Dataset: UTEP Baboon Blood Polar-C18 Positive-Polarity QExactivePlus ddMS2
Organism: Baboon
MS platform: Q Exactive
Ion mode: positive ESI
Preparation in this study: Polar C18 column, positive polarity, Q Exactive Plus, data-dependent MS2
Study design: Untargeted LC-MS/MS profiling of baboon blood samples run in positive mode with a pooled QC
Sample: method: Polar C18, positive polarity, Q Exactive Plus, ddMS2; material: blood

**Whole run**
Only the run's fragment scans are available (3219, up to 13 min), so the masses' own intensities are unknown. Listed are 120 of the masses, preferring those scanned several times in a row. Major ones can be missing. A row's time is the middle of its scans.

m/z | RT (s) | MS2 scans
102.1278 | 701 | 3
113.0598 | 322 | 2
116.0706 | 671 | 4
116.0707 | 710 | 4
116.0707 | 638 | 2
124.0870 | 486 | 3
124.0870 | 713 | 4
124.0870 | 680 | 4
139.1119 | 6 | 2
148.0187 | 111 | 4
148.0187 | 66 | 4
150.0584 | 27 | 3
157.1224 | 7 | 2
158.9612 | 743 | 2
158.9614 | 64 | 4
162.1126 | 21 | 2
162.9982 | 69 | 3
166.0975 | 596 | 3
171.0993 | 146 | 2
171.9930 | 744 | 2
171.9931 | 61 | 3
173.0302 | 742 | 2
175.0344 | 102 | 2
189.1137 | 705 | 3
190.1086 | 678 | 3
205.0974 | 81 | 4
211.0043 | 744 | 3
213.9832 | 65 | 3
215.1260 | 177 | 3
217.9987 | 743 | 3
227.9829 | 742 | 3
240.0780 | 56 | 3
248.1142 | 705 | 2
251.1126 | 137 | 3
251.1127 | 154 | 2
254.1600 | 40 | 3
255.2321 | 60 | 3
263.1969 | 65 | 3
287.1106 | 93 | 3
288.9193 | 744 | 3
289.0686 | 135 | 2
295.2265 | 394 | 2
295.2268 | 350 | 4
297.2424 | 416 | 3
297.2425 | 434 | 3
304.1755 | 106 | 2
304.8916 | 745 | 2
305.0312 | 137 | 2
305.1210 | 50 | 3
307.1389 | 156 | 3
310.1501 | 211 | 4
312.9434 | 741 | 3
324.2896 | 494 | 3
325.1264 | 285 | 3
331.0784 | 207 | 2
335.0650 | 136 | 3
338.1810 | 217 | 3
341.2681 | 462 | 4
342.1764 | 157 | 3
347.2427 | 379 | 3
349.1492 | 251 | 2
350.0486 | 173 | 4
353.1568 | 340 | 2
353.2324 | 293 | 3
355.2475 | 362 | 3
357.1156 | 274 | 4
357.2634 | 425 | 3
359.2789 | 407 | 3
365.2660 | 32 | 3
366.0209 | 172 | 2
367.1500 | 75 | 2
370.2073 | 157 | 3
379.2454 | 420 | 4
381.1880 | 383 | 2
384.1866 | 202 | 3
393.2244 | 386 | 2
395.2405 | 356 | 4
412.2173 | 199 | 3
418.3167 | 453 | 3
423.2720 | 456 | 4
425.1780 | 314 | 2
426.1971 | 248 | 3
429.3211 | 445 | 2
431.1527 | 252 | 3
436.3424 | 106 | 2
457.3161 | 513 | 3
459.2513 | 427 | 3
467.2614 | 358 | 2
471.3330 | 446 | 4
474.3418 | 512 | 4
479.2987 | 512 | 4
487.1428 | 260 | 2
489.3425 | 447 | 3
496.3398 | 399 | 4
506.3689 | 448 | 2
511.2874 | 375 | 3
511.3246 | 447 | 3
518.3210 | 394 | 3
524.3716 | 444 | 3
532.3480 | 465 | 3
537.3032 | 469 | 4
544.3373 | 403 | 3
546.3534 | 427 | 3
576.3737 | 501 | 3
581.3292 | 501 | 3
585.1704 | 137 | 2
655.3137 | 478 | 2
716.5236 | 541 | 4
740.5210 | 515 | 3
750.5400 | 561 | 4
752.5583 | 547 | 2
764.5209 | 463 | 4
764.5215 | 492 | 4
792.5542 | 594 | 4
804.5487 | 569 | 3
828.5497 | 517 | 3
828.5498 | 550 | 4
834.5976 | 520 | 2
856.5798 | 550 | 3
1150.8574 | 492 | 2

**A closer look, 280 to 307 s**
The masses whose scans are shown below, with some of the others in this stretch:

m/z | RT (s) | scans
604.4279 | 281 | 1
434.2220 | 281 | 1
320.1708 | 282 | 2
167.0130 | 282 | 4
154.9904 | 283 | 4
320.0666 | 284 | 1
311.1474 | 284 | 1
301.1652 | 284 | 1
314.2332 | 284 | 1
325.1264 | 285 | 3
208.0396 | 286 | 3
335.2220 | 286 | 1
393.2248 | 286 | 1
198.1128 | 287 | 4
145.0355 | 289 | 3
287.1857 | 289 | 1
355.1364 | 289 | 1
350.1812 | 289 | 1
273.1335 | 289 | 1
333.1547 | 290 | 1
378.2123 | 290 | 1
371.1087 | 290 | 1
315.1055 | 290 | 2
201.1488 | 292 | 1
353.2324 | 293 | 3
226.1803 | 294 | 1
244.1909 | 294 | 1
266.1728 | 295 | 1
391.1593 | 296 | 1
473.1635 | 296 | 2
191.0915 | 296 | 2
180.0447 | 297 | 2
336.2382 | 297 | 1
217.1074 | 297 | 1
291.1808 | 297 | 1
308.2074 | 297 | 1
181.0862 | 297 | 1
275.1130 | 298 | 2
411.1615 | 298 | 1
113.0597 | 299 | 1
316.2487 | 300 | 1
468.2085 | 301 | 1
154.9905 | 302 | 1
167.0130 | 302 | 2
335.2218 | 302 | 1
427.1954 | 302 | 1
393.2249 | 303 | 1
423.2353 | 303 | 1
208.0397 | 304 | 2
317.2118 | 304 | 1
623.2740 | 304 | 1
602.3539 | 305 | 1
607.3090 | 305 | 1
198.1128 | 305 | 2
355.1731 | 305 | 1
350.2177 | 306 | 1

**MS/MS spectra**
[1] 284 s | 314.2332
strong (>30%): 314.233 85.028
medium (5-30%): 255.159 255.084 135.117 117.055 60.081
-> [M+H]+ of CAR 10:1, C17H31NO4 (rule-based lipid annotation).

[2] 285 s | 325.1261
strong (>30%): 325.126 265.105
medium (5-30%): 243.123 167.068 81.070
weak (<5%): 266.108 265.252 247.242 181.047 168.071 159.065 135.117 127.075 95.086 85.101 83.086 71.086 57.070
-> Precursor loses C2H4O2 to 265.105. Best ion formula, uncertain: C14H22NaO7+.

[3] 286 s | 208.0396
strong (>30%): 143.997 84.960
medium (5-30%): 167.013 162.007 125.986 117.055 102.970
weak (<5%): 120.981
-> Reads as calcium adduct ion (CaC7H10N3O2+).

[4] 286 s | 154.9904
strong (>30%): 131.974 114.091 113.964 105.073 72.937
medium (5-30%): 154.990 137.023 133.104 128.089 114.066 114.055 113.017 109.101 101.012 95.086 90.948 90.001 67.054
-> Reads as iron adduct ion (FeC4H7N2O+). A better scan would help confirm this.

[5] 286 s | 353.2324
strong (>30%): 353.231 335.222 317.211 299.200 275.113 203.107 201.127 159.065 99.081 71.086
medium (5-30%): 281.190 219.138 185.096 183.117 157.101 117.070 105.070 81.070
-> Precursor loses H2O to 335.222, 2 H2O to 317.211, 3 H2O to 299.200. Composition C20H33O5+; not identified further. A better scan would help confirm this.

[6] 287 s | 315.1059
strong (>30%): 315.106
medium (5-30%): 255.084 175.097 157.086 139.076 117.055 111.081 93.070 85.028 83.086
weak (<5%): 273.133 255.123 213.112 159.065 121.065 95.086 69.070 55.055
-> Precursor loses C2H4O2 to 255.084. Ion C12H20NaO8+, likely [M+Na]+ of C12H20O8; structure open. A better scan would help confirm this.
Ranked candidates for C12H20O8 [M+Na]+:
[3-(2,3-diacetyloxypropoxy)-2-hydroxypropyl] acetate, CC(=O)OCC(O)COCC(COC(C)=O)OC(C)=O 0.08
CC(=O)OCC(COCC(CO)OC(C)=O)OC(C)=O 0.05
[2-(2,3-diacetyloxypropoxy)-3-hydroxypropyl] acetate, CC(=O)OCC(CO)OCC(COC(C)=O)OC(C)=O 0.04
not listed 0.83

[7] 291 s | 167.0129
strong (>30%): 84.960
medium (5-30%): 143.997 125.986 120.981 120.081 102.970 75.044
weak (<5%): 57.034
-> Reads as inorganic or metal-containing ion.

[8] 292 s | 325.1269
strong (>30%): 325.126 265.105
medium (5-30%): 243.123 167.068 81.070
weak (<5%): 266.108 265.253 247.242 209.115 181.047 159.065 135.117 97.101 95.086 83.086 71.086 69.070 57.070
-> Precursor loses C2H4O2 to 265.105. Best ion formula, uncertain: C14H22NaO7+.

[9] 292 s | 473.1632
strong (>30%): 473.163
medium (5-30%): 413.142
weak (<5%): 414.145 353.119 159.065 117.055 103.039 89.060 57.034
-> Precursor loses C2H4O2 to 413.142. [M+Na]+ of C19H30O12; a weak lead is CC(=O)OCC(COC(C)=O)OCC(COC(COC(C)=O)COC(C)=O)OC(C)=O or something close to it.
Ranked candidates for C19H30O12 [M+Na]+:
CC(=O)OCC(COC(C)=O)OCC(COC(COC(C)=O)COC(C)=O)OC(C)=O 0.22
CC(=O)OCC(COCC(COC(C)=O)OC(COC(C)=O)COC(C)=O)OC(C)=O 0.12
CC(=O)OCC(COCC(COCC(COC(C)=O)OC(C)=O)OC(C)=O)OC(C)=O (in silico) 0.03
CC(=O)OCC(COCC(COC(C)=O)OC(C)=O)OCC(COC(C)=O)OC(C)=O (in silico) 0.03
not listed 0.60

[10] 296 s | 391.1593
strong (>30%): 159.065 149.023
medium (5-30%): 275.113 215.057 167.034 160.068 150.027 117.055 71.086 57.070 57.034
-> By mass alone: 117.055 C5H9O3+, 71.086 C5H11+, 57.070 C4H9+, 57.034 C3H5O+.

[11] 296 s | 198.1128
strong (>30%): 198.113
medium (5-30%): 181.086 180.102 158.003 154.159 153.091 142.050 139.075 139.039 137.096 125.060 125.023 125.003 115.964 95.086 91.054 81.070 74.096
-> Composition C10H16NO3+; not identified further.

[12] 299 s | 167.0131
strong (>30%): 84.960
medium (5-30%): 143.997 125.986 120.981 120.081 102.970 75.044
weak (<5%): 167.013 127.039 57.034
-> Reads as inorganic or metal-containing ion.

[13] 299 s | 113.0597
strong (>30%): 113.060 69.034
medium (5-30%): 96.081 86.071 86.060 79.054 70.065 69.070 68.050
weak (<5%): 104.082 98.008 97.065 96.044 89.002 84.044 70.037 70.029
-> Precursor loses CO2 to 69.070. By mass alone: 79.054 C6H7+, 70.029 C3H4NO+, 69.070 C5H9+, 69.034 C4H5O+, 68.050 C4H6N+.

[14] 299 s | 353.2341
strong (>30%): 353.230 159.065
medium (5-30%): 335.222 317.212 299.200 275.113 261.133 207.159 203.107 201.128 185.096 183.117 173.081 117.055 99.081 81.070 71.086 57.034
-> Precursor loses 2 H2O to 317.212. By mass alone: 117.055 C5H9O3+, 99.081 C6H11O+, 81.070 C6H9+, 71.086 C5H11+, 57.034 C3H5O+.

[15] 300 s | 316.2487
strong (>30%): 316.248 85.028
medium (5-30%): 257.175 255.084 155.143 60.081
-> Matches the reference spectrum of CAR 10:0: C17H33NO4, ion [M+H]+. Compound class: acylcarnitine.

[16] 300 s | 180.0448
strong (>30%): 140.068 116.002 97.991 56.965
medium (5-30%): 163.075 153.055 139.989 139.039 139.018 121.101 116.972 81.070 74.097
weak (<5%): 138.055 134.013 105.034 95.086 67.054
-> Unknown.

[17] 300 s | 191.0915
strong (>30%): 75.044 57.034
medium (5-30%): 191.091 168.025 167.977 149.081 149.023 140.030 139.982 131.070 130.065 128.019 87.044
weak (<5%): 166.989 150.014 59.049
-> Precursor loses C2H4O2 to 131.070. Ion C8H15O5+, likely [M+H]+ of C8H14O5; structure open.

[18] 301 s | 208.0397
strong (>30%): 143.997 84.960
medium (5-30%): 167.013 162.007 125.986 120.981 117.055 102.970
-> Reads as calcium adduct ion (CaC7H10N3O2+).

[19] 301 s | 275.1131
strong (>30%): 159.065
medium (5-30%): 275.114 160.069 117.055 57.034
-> By mass alone: 117.055 C5H9O3+, 57.034 C3H5O+. Ranked ion formulas (unconfirmed): C12H19O7+, score 0.87. The first would be C12H18O7 as [M+H]+.

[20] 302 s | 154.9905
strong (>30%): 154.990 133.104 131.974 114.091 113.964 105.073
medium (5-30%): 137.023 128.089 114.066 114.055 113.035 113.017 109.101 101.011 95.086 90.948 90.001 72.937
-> No annotation.

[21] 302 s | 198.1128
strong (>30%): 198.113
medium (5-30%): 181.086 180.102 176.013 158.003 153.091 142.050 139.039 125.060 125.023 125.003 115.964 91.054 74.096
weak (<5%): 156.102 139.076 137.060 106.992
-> Precursor loses NH3 to 181.086, CH3NO to 153.091, C4H8 to 142.050, C3H9N to 139.039. Best ion formula, uncertain: C10H16NO3+.

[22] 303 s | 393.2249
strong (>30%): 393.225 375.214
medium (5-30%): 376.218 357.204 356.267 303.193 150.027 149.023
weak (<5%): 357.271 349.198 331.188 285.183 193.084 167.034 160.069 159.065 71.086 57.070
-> Precursor loses H2O to 375.214, 2 H2O to 357.204. Ion C20H34NaO6+, likely [M+Na]+ of C20H34O6; structure open.

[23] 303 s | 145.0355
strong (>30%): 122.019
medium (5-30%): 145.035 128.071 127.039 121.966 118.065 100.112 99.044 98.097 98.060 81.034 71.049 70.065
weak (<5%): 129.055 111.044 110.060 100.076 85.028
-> By mass alone: 99.044 C5H7O2+, 81.034 C5H5O+, 71.049 C4H7O+.

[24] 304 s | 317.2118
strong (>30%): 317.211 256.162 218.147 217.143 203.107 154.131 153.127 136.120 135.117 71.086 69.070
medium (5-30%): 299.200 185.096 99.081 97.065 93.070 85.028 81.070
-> Precursor loses H2O to 299.200. Best ion formula, uncertain: C20H29O3+.
Ranked candidates for C20H28O3 [M+H]+:
hydroxyretinoate, CC(C=CC1=C(C)C(O)CCC1(C)C)=CC=CC(C)=CC(=O)O 0.10
not listed 0.90

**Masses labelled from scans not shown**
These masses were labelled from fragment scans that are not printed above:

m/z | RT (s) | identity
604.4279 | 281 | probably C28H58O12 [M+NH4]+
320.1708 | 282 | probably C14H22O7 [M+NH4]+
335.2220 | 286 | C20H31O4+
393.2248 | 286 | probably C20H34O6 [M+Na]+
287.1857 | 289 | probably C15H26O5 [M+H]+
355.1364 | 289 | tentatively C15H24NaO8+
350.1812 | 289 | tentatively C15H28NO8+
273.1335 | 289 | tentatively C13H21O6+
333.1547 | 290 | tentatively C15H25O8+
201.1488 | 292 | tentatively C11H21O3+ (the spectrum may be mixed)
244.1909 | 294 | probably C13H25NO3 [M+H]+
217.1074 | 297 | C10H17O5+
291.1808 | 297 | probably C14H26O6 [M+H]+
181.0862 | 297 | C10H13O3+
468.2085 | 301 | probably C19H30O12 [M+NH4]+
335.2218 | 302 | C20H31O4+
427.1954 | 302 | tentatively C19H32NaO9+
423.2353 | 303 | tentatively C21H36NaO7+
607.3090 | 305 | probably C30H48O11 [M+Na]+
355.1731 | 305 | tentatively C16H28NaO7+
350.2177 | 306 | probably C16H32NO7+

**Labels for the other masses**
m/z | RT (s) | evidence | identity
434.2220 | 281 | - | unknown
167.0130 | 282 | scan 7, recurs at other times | probably an inorganic or metal-containing ion (perhaps background, or a peak's tail)
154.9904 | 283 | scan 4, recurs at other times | probably an iron adduct ion (perhaps background, or a peak's tail)
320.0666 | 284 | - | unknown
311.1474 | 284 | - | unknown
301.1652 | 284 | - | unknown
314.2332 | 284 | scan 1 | CAR 10:1, C17H31NO4 [M+H]+
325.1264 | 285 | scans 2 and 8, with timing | probably [M+Na]+ of the molecule that gives 320.1708 (C14H22O7)
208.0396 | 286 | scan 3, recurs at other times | probably a calcium adduct ion (perhaps background, or a peak's tail)
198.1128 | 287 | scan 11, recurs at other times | C10H16NO3+ (perhaps background, or a peak's tail)
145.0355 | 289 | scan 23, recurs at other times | unknown (perhaps background, or a peak's tail)
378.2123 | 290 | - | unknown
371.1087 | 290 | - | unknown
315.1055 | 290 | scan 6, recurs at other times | probably C12H20O8 [M+Na]+ (perhaps background, or a peak's tail)
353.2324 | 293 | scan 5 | probably C20H33O5+
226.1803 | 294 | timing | probably [M+H-H2O]+ of the molecule that gives 244.1909 (C13H25NO3)
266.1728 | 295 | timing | probably [M+Na]+ of the molecule that gives 244.1909 (C13H25NO3)
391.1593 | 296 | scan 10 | unknown
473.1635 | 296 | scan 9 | tentatively CC(=O)OCC(COC(C)=O)OCC(COC(COC(C)=O)COC(C)=O)OC(C)=O or an isomer, C19H30O12 [M+Na]+, usually a lab contaminant
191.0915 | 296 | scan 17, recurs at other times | probably C8H14O5 [M+H]+ (perhaps background, or a peak's tail)
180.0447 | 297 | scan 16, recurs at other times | unknown (perhaps background, or a peak's tail)
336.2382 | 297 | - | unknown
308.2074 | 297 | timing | probably [M+NH4]+ of the molecule that gives 291.1808 (C14H26O6)
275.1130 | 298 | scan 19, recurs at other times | unknown (perhaps background, or a peak's tail)
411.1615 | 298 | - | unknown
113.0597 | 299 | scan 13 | unknown
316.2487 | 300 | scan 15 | putatively CAR 10:0, C17H33NO4 [M+H]+
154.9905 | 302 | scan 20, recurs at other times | unknown (perhaps background, or a peak's tail)
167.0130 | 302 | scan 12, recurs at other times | probably an inorganic or metal-containing ion (perhaps background, or a peak's tail)
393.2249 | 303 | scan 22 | probably C20H34O6 [M+Na]+
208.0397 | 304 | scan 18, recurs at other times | probably a calcium adduct ion (perhaps background, or a peak's tail)
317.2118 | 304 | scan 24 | tentatively C20H29O3+
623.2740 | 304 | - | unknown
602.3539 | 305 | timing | probably [M+NH4]+ of the molecule that gives 607.3090 (C30H48O11)
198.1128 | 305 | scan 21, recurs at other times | tentatively C10H16NO3+ (perhaps background, or a peak's tail)

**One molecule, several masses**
- At 282 s, 2 masses probably come from one molecule, C14H22O7: 320.1708 [M+NH4]+ and 325.1264 [M+Na]+.
- At 294 s, 3 masses probably come from one molecule, C13H25NO3: 244.1909 [M+H]+, 266.1728 [M+Na]+ and 226.1803 [M+H-H2O]+.
- At 297 s, 2 masses probably come from one molecule, C14H26O6: 291.1808 [M+H]+ and 308.2074 [M+NH4]+.
- At 305 s, 2 masses probably come from one molecule, C30H48O11: 607.3090 [M+Na]+ and 602.3539 [M+NH4]+.